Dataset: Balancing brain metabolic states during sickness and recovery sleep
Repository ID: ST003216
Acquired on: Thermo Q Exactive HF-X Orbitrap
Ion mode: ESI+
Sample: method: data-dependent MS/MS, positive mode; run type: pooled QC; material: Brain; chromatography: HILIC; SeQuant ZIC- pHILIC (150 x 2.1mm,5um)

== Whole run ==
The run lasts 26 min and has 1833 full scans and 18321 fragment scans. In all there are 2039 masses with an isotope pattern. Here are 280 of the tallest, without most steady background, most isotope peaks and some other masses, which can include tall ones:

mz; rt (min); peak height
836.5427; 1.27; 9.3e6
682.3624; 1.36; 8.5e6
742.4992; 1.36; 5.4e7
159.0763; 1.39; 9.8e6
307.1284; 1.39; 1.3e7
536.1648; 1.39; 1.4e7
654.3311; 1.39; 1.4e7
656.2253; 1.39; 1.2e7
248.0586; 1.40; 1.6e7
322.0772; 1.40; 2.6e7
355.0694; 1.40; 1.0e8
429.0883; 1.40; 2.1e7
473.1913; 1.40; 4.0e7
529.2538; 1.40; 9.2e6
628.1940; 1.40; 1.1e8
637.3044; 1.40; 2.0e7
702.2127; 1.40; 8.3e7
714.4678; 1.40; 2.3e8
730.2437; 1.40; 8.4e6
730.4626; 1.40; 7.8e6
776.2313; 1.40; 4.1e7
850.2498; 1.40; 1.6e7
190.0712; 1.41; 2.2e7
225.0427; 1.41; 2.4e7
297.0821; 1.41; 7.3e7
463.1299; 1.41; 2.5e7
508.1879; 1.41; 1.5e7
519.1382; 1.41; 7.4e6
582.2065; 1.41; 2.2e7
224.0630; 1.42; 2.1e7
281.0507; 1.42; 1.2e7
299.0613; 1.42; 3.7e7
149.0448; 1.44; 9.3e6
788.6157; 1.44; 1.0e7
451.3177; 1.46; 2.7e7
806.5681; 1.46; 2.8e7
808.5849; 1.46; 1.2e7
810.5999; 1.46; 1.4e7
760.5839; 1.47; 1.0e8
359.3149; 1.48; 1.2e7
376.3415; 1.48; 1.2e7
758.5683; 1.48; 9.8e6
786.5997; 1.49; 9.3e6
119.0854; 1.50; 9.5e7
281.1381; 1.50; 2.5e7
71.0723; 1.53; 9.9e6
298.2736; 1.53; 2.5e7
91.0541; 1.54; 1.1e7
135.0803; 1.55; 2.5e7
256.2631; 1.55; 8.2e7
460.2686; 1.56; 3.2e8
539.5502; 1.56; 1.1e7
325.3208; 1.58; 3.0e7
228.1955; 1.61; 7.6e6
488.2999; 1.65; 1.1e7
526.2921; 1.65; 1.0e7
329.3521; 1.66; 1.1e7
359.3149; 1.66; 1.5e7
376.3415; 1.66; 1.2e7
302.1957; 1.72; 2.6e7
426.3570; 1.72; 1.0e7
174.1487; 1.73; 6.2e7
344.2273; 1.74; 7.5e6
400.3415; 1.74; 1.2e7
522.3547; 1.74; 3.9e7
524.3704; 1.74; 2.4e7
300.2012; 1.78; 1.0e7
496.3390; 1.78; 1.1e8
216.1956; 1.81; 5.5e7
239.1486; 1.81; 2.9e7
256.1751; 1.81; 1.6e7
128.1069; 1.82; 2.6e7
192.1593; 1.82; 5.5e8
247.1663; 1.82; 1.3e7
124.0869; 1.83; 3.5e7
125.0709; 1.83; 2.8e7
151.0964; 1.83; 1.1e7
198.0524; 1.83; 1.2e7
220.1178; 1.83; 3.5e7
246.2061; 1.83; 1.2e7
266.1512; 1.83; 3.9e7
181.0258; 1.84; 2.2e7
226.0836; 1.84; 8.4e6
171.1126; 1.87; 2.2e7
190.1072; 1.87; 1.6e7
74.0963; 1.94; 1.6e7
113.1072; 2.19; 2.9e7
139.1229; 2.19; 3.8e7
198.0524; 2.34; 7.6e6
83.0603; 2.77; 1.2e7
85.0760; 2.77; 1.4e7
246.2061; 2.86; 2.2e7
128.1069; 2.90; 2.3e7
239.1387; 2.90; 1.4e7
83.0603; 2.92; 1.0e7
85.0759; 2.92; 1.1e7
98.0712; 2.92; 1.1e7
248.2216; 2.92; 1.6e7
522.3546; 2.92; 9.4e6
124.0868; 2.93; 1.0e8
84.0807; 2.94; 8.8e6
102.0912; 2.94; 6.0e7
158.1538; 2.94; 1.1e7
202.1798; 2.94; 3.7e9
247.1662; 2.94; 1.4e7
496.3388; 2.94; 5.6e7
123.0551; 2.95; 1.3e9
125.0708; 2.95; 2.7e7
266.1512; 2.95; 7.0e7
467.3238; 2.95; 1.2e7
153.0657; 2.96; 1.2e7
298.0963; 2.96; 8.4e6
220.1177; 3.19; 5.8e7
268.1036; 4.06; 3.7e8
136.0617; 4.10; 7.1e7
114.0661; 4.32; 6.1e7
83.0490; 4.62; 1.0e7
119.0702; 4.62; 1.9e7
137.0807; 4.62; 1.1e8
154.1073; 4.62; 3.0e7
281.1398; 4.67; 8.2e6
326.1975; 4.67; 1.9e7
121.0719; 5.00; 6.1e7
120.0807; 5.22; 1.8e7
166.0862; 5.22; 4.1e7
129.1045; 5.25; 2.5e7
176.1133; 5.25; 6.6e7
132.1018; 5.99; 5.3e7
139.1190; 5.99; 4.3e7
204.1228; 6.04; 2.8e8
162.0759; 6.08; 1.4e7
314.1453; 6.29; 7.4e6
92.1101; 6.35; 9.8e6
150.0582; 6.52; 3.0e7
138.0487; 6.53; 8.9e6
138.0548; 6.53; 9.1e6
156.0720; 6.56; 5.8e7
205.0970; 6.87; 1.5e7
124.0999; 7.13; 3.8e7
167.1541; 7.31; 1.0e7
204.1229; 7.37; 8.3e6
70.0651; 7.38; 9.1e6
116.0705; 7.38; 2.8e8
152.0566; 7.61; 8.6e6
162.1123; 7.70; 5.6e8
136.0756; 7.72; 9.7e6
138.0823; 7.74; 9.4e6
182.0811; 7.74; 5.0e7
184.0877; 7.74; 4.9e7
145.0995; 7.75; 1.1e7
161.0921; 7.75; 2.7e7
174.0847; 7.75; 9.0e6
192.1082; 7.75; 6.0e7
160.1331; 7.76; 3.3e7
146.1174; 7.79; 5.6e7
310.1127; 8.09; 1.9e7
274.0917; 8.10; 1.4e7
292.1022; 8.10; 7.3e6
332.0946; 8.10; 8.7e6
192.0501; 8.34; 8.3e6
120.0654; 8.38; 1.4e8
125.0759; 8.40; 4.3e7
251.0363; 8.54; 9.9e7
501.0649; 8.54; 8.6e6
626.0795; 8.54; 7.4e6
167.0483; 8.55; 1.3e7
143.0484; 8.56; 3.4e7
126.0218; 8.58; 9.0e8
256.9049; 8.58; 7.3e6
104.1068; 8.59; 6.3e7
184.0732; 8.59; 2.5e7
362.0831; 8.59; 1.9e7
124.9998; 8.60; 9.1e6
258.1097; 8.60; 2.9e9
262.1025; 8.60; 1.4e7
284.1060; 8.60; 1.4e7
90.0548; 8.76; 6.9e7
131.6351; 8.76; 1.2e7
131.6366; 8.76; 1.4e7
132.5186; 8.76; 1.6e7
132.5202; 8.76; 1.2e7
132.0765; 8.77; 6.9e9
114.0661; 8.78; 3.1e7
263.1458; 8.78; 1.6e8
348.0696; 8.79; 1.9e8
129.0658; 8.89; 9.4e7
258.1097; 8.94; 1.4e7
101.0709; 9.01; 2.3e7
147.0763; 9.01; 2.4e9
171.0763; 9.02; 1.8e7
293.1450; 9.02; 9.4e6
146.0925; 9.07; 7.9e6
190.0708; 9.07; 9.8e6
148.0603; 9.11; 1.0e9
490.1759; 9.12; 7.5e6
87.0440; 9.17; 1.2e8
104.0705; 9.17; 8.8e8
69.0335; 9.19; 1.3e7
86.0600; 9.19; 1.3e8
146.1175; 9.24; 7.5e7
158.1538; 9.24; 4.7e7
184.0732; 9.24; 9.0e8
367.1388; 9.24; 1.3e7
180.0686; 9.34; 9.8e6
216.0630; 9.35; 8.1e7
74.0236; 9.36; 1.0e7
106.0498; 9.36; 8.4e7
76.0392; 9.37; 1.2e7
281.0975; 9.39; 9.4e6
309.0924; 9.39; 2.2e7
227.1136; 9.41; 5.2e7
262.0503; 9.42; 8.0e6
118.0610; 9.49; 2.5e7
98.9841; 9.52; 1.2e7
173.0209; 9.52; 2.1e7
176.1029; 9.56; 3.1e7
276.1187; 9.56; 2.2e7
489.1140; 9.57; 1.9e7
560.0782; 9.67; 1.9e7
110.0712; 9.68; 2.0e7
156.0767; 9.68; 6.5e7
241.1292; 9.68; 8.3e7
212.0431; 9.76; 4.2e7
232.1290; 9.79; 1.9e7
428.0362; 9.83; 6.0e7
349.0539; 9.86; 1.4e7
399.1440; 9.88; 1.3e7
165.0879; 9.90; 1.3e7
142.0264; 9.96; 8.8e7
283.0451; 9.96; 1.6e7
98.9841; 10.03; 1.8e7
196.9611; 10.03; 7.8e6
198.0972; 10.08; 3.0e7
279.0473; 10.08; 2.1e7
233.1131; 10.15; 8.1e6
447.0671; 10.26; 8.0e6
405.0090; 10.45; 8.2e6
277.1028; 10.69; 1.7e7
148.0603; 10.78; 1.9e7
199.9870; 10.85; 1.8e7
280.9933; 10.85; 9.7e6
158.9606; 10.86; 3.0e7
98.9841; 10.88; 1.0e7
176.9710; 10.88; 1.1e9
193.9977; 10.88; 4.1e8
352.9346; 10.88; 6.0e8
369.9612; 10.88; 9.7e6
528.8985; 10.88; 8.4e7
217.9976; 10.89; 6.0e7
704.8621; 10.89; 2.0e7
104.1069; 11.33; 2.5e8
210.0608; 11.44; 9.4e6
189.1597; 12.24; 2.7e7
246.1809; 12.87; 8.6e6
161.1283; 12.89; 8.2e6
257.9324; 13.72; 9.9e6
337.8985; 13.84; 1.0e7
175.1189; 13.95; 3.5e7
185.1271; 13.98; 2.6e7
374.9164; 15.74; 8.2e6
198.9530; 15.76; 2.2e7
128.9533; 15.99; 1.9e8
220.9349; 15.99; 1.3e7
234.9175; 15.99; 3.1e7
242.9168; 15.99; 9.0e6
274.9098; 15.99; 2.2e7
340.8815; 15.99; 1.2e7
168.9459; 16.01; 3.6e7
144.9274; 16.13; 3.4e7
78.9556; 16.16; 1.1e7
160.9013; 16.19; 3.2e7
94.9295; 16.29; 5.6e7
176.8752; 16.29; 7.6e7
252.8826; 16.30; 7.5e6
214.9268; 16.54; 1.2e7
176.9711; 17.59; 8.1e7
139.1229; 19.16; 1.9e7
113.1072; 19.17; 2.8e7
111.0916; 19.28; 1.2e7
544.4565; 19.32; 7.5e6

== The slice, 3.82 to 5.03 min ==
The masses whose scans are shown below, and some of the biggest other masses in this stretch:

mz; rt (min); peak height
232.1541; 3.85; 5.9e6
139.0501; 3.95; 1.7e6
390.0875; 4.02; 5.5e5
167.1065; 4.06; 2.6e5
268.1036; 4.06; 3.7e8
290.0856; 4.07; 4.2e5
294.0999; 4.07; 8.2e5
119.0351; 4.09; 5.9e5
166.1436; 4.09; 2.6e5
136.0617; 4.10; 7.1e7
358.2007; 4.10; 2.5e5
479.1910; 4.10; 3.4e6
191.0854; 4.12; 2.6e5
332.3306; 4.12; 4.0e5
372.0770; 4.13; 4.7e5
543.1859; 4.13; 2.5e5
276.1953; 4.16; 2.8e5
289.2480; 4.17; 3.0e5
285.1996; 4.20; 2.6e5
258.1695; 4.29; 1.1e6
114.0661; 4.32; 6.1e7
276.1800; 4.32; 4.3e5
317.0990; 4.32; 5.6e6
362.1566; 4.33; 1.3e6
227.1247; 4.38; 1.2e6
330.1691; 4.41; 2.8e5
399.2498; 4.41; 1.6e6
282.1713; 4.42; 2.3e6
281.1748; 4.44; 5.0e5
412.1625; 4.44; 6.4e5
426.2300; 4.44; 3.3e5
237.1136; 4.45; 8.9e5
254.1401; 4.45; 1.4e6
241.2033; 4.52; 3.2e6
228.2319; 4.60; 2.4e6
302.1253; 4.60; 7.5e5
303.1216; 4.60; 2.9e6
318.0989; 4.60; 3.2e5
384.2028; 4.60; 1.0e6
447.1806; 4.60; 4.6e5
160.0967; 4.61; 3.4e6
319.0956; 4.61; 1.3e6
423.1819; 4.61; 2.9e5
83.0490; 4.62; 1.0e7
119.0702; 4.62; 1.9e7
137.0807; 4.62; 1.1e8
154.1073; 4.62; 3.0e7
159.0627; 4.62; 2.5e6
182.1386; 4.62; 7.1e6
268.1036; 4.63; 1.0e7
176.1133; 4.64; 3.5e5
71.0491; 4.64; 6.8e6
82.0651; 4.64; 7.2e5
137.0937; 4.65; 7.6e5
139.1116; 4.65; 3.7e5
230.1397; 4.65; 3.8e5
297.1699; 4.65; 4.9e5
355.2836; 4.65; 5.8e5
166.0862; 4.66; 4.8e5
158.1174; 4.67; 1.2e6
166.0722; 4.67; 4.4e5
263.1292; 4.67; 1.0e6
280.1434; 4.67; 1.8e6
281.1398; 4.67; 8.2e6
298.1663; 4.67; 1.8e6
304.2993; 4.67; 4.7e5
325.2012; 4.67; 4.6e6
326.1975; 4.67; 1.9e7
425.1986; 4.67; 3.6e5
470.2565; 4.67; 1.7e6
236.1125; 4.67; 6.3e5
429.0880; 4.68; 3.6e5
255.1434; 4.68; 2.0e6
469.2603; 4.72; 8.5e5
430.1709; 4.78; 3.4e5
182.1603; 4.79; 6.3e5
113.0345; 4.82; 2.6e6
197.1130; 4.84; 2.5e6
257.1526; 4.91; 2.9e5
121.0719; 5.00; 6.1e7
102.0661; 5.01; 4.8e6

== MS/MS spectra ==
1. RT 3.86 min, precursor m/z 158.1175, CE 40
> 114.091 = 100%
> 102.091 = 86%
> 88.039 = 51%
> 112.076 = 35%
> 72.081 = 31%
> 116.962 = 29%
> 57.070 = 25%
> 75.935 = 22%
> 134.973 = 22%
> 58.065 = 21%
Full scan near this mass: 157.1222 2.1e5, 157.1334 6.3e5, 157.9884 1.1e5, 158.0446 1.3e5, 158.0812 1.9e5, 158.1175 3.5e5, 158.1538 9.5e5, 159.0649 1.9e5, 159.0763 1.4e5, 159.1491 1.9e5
Composition C8H16NO2+; not identified further. Confidence 0.98.
Fragment ions: 57.070 C4H9+; 58.065 C3H8N+; 72.081 C4H10N+ loss of C4H6O2; 88.039 C3H6NO2+ loss of C5H10; 102.091 C5H12NO+ loss of C3H4O; 112.076 C6H10NO+ loss of C2H6O; 114.091 C6H12NO+ loss of C2H4O

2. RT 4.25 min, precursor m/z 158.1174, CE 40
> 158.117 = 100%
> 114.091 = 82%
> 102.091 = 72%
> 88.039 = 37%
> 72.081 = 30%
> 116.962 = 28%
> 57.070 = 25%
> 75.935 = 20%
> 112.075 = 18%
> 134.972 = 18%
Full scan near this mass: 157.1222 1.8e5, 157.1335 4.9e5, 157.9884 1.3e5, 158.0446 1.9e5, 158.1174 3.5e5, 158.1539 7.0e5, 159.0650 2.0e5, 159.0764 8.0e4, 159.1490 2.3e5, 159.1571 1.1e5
C8H16NO2+; most likely C8H15NO2 as [M+H]+. No structure assigned. Confidence 0.70. The spectrum may be mixed.
Fragment ions: 57.070 C4H9+; 72.081 C4H10N+ loss of C4H6O2; 88.039 C3H6NO2+ loss of C5H10; 102.091 C5H12NO+ loss of C3H4O; 112.075 C6H10NO+ loss of C2H6O; 114.091 C6H12NO+ loss of C2H4O; 158.117 C8H16NO2+ (precursor)

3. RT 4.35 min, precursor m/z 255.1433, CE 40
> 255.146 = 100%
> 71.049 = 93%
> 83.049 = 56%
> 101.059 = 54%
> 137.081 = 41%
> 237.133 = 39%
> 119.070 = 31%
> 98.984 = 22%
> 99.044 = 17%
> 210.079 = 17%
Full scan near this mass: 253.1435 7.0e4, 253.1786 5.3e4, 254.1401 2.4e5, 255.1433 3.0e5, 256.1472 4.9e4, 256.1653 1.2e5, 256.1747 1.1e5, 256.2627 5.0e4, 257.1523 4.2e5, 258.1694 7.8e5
Precursor loses H2O to 237.133. Ranked ion formulas (unconfirmed): C10H23O7+, score 0.83. If right, neutral C10H22O7, [M+H]+. Under C10H23O7+: fragments: 237.133 C10H21O6+, 137.081 C5H13O4+, 119.070 C5H11O3+, 101.059 C5H9O2+, 99.044 C5H7O2+, 83.049 C5H7O+, 71.049 C4H7O+. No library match.

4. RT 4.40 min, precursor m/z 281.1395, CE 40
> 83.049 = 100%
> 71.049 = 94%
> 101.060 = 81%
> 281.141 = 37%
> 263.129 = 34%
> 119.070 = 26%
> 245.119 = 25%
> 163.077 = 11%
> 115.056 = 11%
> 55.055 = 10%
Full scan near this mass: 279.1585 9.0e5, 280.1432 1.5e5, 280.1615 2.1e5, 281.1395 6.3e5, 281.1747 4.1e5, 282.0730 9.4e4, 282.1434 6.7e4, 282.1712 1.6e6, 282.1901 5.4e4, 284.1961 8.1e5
Precursor loses H2O to 263.129, 2 H2O to 245.119. Fragments with one fitting formula: 119.070 C5H11O3+, 101.060 C5H9O2+, 83.049 C5H7O+, 71.049 C4H7O+, 55.055 C4H7+. Formula: undetermined. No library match.

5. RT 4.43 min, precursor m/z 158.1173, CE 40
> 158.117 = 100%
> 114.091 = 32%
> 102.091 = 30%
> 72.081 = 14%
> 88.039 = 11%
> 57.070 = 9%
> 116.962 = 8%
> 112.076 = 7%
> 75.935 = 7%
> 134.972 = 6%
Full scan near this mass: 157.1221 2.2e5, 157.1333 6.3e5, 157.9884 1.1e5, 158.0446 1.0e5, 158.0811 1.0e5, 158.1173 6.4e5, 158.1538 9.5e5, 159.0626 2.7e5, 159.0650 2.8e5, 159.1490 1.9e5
Composition C8H16NO2+; not identified further. Confidence 0.98.
Fragment ions: 57.070 C4H9+; 72.081 C4H10N+ loss of C4H6O2; 88.039 C3H6NO2+ loss of C5H10; 102.091 C5H12NO+ loss of C3H4O; 112.076 C6H10NO+ loss of C2H6O; 114.091 C6H12NO+ loss of C2H4O; 158.117 C8H16NO2+ (precursor)

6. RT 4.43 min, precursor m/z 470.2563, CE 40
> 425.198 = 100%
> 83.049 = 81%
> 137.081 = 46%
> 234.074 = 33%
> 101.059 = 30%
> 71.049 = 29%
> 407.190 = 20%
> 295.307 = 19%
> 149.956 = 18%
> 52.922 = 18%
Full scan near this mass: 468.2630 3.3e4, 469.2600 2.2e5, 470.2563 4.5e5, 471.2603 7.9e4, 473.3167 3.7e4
Precursor loses C2H7N to 425.198. Fragments with one fitting formula: 137.081 C5H13O4+, 101.059 C5H9O2+, 83.049 C5H7O+, 71.049 C4H7O+. Ranked ion formulas (unconfirmed): C24H40NO6S+, score 0.40. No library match.

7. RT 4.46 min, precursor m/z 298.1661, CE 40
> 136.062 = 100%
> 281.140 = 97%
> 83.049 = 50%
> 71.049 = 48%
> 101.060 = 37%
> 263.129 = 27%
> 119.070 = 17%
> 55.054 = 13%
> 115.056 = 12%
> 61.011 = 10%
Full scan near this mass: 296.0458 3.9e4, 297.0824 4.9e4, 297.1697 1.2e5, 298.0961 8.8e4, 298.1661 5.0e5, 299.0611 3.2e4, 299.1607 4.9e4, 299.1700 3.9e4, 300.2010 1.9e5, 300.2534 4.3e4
C16H20N5O+ fits the precursor's mass; [M+H]+ of C16H19N5O. Structure not assigned.
Fragment ions: 55.054 C4H7+; 71.049 C4H7O+; 83.049 C5H7O+; 136.062 C5H6N5+; 263.129 C16H15N4+ loss of H2O + NH3; 281.140 C16H17N4O+ loss of NH3

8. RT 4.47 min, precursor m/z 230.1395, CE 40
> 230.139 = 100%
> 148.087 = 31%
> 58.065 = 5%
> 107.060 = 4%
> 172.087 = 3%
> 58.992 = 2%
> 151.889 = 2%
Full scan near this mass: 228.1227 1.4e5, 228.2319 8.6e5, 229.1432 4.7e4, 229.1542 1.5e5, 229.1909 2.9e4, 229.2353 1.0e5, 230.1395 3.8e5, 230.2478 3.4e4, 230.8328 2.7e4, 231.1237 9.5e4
Ion formula probably C12H16N5+. Confidence 0.59.
Fragment ions: 58.065 C3H8N+; 107.060 C6H7N2+; 148.087 C8H10N3+ loss of C4H6N2; 172.087 C10H10N3+ loss of C2H6N2; 230.139 C12H16N5+ (precursor)

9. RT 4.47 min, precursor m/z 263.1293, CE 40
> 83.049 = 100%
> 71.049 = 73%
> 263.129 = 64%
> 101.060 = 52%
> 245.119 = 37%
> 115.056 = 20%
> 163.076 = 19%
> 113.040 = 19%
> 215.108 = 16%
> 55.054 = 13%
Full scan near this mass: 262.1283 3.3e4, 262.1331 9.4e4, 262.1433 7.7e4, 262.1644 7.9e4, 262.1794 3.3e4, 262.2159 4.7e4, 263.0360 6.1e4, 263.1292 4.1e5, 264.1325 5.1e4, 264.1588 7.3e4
Appears at about the same time as scan 7, whose fragments include this mass, so it may be a piece formed before the scan. From this scan alone: Precursor loses H2O to 245.119. Fragments with one fitting formula: 101.060 C5H9O2+, 83.049 C5H7O+, 71.049 C4H7O+, 55.054 C4H7+. Formula: undetermined. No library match.

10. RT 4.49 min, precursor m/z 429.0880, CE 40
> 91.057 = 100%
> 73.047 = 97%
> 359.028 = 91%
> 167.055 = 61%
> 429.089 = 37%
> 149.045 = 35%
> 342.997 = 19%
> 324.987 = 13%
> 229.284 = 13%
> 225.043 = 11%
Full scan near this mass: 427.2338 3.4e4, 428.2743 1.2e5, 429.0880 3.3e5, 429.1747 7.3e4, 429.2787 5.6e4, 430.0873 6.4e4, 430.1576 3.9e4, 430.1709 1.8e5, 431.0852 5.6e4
Likely siloxane background ion. Confidence 0.95.

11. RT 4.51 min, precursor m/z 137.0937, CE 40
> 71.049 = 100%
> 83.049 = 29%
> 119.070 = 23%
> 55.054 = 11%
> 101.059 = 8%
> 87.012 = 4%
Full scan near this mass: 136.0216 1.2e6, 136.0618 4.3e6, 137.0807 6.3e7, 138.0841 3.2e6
Fragments with one fitting formula: 71.049 C4H7O+, 55.054 C4H7+. Formula: undetermined. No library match. The spectrum may be mixed.

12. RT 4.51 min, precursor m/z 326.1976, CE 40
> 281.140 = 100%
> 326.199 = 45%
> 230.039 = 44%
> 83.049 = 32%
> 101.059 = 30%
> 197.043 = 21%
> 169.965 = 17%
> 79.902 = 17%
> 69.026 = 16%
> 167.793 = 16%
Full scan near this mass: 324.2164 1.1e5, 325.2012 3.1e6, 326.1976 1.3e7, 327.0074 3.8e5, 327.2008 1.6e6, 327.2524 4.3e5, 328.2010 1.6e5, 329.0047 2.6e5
Precursor loses C2H7N to 281.140. Fragments with one fitting formula: 101.059 C5H9O2+, 83.049 C5H7O+. Formula: undetermined. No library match.

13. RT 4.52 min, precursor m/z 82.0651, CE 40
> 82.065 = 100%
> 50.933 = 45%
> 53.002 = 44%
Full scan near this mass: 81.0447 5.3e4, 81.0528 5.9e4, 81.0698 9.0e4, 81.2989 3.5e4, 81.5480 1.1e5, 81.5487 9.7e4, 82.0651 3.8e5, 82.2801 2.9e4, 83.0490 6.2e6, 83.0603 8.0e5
Composition C5H8N+; not identified further. This ion alone may not settle the call.

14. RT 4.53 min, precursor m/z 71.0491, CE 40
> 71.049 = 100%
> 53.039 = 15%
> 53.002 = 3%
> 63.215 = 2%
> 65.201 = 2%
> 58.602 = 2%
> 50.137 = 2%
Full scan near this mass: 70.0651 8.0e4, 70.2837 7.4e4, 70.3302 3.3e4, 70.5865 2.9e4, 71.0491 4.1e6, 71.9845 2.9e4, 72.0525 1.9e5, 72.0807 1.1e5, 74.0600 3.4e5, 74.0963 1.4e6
C4H7O+; most likely C4H6O as [M+H]+. No structure assigned. Confidence 0.87.
Fragment ions: 53.039 C4H5+ loss of H2O; 71.049 C4H7O+ (precursor)
Ranked candidates for C4H6O [M+H]+: 0.15 Methyl vinyl ketone, C=CC(C)=O; 0.06 Methacrolein, C=C(C)C=O; 0.79 something else

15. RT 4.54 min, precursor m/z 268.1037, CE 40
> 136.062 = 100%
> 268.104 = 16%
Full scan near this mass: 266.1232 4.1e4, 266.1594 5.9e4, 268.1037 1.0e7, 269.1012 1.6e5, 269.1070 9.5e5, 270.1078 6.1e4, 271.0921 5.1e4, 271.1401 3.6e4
Tentatively Adenosine, Nc1ncnc2c1ncn2C1OC(CO)C(O)C1O or a related isomer (C10H13N5O4, [M+H]+). Confidence 0.52.
Fragment ions: 136.062 C5H6N5+; 268.104 C10H14N5O4+ (precursor)
Ranked candidates for C10H13N5O4 [M+H]+: 0.30 Adenosine, Nc1ncnc2c1ncn2C1OC(CO)C(O)C1O; 0.06 2-(6-aminopurin-9-yl)-5-methoxyoxolane-3,4-diol, COC1OC(n2cnc3c(N)ncnc32)C(O)C1O; 0.06 2-(hydroxymethyl)-5-(2-imino-1H-purin-9-yl)oxolane-3,4-diol, N=c1nc2c(c[nH]1)ncn2C1OC(CO)C(O)C1O; 0.58 something else

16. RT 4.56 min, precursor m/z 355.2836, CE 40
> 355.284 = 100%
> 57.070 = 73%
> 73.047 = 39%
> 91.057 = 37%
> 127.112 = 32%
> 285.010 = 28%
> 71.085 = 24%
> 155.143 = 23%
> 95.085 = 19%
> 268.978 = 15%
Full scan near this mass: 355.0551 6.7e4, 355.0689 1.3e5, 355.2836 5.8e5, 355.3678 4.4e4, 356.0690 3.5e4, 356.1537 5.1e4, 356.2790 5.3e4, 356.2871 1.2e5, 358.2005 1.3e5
Ion formula probably C21H39O4+. Possibly formed in the source. Confidence 0.70.
Fragment ions: 57.070 C4H9+; 71.085 C5H11+; 95.085 C7H11+; 127.112 C8H15O+; 155.143 C10H19O+; 355.284 C21H39O4+ (precursor)

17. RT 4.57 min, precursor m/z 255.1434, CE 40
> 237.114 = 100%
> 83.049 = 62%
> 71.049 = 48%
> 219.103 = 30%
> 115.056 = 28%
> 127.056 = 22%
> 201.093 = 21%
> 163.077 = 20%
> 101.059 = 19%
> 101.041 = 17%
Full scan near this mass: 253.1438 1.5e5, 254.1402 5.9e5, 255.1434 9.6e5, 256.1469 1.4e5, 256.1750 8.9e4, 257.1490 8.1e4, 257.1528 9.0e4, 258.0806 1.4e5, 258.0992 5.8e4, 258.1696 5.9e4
C10H23O7+; most likely C10H22O7 as [M+H]+. No structure assigned.

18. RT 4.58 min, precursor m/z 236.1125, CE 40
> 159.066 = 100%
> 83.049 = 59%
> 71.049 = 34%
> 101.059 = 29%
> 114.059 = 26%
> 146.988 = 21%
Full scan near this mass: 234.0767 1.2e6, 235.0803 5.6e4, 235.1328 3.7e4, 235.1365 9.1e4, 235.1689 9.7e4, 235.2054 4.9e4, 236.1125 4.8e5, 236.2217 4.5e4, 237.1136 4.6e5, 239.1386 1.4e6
Fragments with one fitting formula: 101.059 C5H9O2+, 83.049 C5H7O+, 71.049 C4H7O+. Formula: undetermined. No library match.

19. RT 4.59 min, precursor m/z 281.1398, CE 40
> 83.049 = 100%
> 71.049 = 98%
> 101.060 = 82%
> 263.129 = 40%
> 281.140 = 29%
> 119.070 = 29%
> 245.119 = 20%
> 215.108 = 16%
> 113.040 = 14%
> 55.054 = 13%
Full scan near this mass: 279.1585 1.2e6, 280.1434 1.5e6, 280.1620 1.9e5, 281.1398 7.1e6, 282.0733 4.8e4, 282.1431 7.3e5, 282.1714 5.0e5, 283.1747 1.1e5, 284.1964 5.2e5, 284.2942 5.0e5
Elutes with scan 7, and the two masses fit one molecule, C16H19N5O, as [M+H]+ there and [M+H-NH3]+ here. Without that clue: Precursor loses H2O to 263.129, 2 H2O to 245.119. Fragments with one fitting formula: 119.070 C5H11O3+, 101.060 C5H9O2+, 83.049 C5H7O+, 71.049 C4H7O+, 55.054 C4H7+. Formula: undetermined. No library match.

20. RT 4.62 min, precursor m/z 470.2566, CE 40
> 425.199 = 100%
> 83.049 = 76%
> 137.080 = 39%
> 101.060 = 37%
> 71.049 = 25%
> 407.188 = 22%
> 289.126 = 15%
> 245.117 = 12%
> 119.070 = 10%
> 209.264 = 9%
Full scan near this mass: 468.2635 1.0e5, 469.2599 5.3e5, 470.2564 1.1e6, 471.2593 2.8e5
Precursor loses C2H7N to 425.199. Ranked ion formulas (unconfirmed): C24H40NO6S+, score 0.69. Under C24H40NO6S+: fragments: 425.199 C22H33O6S+, 407.188 C22H31O5S+, 245.117 C15H17O3+, 137.080 C5H13O4+, 119.070 C5H11O3+, 101.060 C5H9O2+, 83.049 C5H7O+, 71.049 C4H7O+. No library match.

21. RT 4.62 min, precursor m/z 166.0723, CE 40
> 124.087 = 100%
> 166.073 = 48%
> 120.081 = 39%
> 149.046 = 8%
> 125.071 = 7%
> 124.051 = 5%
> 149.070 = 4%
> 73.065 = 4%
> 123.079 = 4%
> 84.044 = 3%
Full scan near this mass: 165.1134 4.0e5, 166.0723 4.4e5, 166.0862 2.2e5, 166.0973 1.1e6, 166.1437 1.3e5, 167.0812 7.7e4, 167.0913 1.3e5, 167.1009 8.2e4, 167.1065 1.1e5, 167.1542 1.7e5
Ion formula probably C6H8N5O+. Much of the strong signal is not assigned to this ion. The spectrum may be mixed.

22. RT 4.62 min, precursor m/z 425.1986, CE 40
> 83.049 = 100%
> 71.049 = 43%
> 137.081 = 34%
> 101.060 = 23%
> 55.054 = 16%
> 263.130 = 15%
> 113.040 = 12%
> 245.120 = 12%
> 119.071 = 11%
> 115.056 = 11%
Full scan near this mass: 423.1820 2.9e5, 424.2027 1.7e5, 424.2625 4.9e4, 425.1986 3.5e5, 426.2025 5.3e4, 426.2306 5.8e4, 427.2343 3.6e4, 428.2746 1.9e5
Fragments with one fitting formula: 137.081 C5H13O4+, 119.071 C5H11O3+, 101.060 C5H9O2+, 83.049 C5H7O+, 71.049 C4H7O+, 55.054 C4H7+. Ranked ion formulas (unconfirmed): C22H33O6S+, score 0.43. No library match.

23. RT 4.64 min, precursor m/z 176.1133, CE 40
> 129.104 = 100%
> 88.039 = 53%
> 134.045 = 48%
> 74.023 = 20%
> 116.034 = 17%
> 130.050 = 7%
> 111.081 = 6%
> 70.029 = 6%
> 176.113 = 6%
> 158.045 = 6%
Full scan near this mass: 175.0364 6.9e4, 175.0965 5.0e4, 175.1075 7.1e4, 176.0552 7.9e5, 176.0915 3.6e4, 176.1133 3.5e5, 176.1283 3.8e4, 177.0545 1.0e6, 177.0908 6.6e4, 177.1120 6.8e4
Formula: undetermined. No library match. The spectrum may be mixed.

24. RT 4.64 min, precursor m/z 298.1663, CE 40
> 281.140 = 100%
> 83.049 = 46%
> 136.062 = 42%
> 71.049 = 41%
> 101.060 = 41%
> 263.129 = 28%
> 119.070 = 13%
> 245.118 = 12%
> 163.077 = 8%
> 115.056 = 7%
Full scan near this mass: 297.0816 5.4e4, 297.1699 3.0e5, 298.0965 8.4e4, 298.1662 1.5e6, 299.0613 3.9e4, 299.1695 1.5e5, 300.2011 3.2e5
Precursor loses NH3 to 281.140, H2O + NH3 to 263.129. Fragments with one fitting formula: 136.062 C5H6N5+, 119.070 C5H11O3+, 101.060 C5H9O2+, 83.049 C5H7O+, 71.049 C4H7O+. Commonly read as 136.062 (protonated adenine), though other structures fit. Ranked ion formulas (unconfirmed): C16H20N5O+, score 0.43. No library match.

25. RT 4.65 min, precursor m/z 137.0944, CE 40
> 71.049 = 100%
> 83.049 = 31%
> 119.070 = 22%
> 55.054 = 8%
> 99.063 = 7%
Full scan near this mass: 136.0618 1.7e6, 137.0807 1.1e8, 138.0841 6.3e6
Fragments with one fitting formula: 83.049 C5H7O+, 71.049 C4H7O+, 55.054 C4H7+. Formula: undetermined. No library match. The spectrum may be mixed.

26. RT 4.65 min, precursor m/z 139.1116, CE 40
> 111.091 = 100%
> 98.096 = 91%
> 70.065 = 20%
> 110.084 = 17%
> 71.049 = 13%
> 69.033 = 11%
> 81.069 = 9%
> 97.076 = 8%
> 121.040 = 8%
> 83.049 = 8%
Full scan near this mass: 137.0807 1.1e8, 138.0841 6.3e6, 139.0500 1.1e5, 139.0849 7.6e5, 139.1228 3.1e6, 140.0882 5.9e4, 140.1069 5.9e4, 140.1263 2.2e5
Fragments with one fitting formula: 111.091 C6H11N2+, 98.096 C6H12N+, 97.076 C5H9N2+, 81.069 C6H9+, 71.049 C4H7O+, 70.065 C4H8N+, 69.033 C4H5O+. Commonly read as 70.065 (proline immonium), though other structures fit. Formula: undetermined. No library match. The spectrum may be mixed.

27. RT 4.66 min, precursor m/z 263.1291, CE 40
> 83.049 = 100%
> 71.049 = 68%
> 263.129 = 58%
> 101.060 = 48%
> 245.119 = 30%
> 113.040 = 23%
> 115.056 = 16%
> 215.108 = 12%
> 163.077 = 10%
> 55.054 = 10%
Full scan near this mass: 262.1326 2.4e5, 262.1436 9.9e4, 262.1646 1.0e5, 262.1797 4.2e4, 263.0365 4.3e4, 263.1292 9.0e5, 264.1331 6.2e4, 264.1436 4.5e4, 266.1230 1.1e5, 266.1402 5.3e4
Appears at about the same time as scan 7, whose fragments include this mass, so it may be a piece formed before the scan. Without that clue: Precursor loses H2O to 245.119. Fragments with one fitting formula: 101.060 C5H9O2+, 83.049 C5H7O+, 71.049 C4H7O+, 55.054 C4H7+. Formula: undetermined. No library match.

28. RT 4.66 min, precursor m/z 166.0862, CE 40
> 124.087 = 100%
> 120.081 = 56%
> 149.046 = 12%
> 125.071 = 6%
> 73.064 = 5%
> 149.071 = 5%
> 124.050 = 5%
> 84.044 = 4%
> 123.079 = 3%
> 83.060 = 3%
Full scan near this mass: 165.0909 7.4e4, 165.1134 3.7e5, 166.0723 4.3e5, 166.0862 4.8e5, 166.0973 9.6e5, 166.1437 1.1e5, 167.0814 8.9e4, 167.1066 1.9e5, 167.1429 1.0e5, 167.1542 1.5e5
Tentatively Phenylalanine, NC(Cc1ccccc1)C(=O)O (C9H11NO2, [M+H]+). The spectrum may be mixed.

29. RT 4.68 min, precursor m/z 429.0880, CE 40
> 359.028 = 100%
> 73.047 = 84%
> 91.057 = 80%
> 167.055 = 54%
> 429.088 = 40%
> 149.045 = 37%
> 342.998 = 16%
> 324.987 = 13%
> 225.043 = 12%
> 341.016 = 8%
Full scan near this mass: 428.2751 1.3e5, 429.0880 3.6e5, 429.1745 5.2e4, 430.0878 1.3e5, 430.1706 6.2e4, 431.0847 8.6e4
Likely siloxane background ion. Confidence 0.95.

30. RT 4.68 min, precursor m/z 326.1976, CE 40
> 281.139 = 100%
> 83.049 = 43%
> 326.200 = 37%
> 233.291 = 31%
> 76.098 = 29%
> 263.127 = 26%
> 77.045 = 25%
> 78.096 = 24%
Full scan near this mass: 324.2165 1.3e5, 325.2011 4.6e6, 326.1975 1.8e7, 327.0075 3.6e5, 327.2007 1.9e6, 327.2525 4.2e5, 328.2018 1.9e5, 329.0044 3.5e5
Precursor loses C2H7N to 281.139. Fragments with one fitting formula: 83.049 C5H7O+. Formula: undetermined. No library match.

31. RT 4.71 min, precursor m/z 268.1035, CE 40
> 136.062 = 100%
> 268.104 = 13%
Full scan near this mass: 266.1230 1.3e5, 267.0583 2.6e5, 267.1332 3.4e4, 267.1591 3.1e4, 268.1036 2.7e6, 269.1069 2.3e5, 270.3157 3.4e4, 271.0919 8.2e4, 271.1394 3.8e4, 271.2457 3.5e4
Composition C10H14N5O4+; not identified further. A better scan would help confirm this. Confidence 0.95.
Fragment ions: 136.062 C5H6N5+; 268.104 C10H14N5O4+ (precursor)
Ranked candidates for C10H13N5O4 [M+H]+: 0.24 Adenosine, Nc1ncnc2c1ncn2C1OC(CO)C(O)C1O; 0.05 2-(6-aminopurin-9-yl)-5-methoxyoxolane-3,4-diol, COC1OC(n2cnc3c(N)ncnc32)C(O)C1O; 0.05 2-(hydroxymethyl)-5-(2-imino-1H-purin-9-yl)oxolane-3,4-diol, N=c1nc2c(c[nH]1)ncn2C1OC(CO)C(O)C1O; 0.66 something else

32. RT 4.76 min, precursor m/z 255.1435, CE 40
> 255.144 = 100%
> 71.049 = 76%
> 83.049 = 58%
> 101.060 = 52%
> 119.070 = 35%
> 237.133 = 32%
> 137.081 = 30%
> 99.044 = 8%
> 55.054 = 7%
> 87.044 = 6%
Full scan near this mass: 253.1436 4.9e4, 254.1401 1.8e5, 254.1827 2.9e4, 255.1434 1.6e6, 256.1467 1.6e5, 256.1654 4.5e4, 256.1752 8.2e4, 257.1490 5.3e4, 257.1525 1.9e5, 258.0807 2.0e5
C10H23O7+; most likely C10H22O7 as [M+H]+. No structure assigned. Confidence 0.98.
Fragment ions: 55.054 C4H7+; 71.049 C4H7O+; 83.049 C5H7O+; 87.044 C4H7O2+; 99.044 C5H7O2+; 101.060 C5H9O2+; 119.070 C5H11O3+; 137.081 C5H13O4+; 237.133 C10H21O6+ loss of H2O; 255.144 C10H23O7+ (precursor)
Ranked candidates for C10H22O7 [M+H]+: 0.46 Dipentaerythritol, OCC(CO)(CO)COCC(CO)(CO)CO; 0.54 something else

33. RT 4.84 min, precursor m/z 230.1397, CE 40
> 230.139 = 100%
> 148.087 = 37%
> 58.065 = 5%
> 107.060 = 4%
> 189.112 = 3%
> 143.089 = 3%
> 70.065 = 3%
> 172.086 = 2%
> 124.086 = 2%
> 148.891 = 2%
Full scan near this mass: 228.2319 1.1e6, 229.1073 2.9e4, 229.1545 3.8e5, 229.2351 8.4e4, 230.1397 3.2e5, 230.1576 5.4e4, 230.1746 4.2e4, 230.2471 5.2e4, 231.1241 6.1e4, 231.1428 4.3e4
Composition C12H16N5+; not identified further. Confidence 1.00.
Fragment ions: 58.065 C3H8N+; 70.065 C4H8N+; 107.060 C6H7N2+; 124.086 C6H10N3+; 148.087 C8H10N3+ loss of C4H6N2; 172.086 C10H10N3+ loss of C2H6N2; 230.139 C12H16N5+ (precursor)

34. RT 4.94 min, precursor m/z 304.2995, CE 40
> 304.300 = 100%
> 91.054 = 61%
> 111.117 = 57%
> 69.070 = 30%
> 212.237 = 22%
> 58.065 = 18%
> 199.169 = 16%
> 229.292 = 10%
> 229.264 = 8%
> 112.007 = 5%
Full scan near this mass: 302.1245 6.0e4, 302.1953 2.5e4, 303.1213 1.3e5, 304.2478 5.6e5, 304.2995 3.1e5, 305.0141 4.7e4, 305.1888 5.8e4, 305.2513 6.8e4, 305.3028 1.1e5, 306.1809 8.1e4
Tentatively Benzododecinium, CCCCCCCCCCCC[N+](C)(C)Cc1ccccc1 or a related isomer (C21H38N, [M]+). The call may need more than this one scan. Confidence 0.60. The spectrum may be mixed.
Fragment ions: 58.065 C3H8N+; 69.070 C5H9+; 91.054 C7H7+; 111.117 C8H15+; 212.237 C14H30N+ loss of C7H8; 304.300 C21H38N+ (precursor)

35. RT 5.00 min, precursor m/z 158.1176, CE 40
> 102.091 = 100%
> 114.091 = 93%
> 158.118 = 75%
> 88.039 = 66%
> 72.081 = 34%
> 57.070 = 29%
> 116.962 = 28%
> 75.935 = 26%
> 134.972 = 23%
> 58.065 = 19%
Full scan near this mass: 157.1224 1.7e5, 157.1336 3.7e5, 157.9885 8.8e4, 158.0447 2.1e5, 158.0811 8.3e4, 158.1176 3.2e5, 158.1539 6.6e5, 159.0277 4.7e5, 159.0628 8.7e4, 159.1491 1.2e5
Composition C8H16NO2+; not identified further. Confidence 0.98.
Fragment ions: 57.070 C4H9+; 58.065 C3H8N+; 72.081 C4H10N+ loss of C4H6O2; 88.039 C3H6NO2+ loss of C5H10; 102.091 C5H12NO+ loss of C3H4O; 114.091 C6H12NO+ loss of C2H4O; 158.118 C8H16NO2+ (precursor)

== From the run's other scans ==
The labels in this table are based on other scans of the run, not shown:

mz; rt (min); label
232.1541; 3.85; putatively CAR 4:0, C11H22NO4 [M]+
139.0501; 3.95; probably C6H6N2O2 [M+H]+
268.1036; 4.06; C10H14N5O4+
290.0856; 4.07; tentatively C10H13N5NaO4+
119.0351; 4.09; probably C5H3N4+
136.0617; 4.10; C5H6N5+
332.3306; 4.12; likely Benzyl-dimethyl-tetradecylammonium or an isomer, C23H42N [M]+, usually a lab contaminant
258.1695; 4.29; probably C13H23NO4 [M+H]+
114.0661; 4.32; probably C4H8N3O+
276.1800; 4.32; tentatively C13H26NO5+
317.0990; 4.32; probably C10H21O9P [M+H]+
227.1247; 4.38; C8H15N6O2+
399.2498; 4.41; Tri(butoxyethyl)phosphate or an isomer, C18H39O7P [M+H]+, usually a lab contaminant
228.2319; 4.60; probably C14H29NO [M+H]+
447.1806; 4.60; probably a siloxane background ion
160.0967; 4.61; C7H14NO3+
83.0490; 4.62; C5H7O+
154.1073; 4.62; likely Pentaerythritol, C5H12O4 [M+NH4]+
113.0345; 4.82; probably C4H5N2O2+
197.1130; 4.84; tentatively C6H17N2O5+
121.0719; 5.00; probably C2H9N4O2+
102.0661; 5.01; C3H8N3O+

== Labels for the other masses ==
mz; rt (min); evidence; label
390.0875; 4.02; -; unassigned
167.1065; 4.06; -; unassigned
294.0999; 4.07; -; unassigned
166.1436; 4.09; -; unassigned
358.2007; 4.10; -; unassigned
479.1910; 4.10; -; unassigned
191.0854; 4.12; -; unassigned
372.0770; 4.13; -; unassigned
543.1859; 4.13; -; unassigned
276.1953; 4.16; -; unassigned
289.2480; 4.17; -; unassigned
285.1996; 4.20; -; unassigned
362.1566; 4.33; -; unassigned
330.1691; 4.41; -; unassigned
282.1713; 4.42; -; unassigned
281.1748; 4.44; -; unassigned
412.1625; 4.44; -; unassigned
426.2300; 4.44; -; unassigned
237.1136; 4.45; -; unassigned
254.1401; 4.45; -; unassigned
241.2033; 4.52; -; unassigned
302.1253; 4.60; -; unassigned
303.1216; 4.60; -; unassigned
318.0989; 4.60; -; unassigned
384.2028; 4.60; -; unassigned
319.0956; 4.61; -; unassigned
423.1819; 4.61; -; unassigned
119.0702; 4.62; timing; probably [M+H-H2O]+ of the molecule that gives 154.1073 (likely Pentaerythritol)
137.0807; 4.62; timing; probably [M+H]+ of the molecule that gives 154.1073 (likely Pentaerythritol)
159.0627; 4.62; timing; probably [M+Na]+ of the molecule that gives 154.1073 (likely Pentaerythritol)
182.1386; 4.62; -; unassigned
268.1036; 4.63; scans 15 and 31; tentatively Adenosine or an isomer, C10H13N5O4 [M+H]+
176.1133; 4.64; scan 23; unassigned
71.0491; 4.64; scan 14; probably C4H6O [M+H]+
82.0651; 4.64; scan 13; probably C5H8N+
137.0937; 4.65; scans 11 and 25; unassigned
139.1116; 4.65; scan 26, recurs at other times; unassigned (perhaps background, or a peak's tail)
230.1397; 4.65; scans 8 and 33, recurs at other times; tentatively C12H16N5+ (perhaps background, or a peak's tail)
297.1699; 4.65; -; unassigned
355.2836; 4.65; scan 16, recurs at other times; tentatively C21H39O4+ (perhaps background, or a peak's tail)
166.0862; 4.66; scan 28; tentatively Phenylalanine, C9H11NO2 [M+H]+ (the spectrum may be mixed)
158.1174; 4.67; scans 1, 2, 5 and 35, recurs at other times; probably C8H15NO2 [M+H]+ (the spectrum may be mixed) (perhaps background, or a peak's tail)
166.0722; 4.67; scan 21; tentatively C6H8N5O+ (the spectrum may be mixed)
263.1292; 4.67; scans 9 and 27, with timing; probably an in-source fragment of the molecule that gives 298.1663 (C16H19N5O)
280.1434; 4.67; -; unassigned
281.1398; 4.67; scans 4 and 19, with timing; probably [M+H-NH3]+ of the molecule that gives 298.1663 (C16H19N5O)
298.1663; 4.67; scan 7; probably C16H19N5O [M+H]+
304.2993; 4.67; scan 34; tentatively Benzododecinium or an isomer, C21H38N [M]+ (the spectrum may be mixed), usually a lab contaminant
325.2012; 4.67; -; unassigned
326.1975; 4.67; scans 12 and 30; unassigned
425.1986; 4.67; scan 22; unassigned
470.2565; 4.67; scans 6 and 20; unassigned
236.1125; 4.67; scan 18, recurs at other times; unassigned (perhaps background, or a peak's tail)
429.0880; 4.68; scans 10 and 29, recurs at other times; probably a siloxane background ion (perhaps background, or a peak's tail)
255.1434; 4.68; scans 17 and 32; probably C10H22O7 [M+H]+
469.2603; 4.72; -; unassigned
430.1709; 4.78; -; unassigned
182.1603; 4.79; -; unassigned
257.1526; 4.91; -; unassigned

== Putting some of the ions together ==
- At 4.62 min, 4 masses probably come from one molecule, likely Pentaerythritol (C5H12O4): 154.1073 [M+NH4]+, 137.0807 [M+H]+, 159.0627 [M+Na]+ and 119.0702 [M+H-H2O]+.
- At 4.67 min, 3 masses probably come from one molecule, C16H19N5O: 298.1663 [M+H]+, 281.1398 [M+H-NH3]+ and 263.1292 fragment.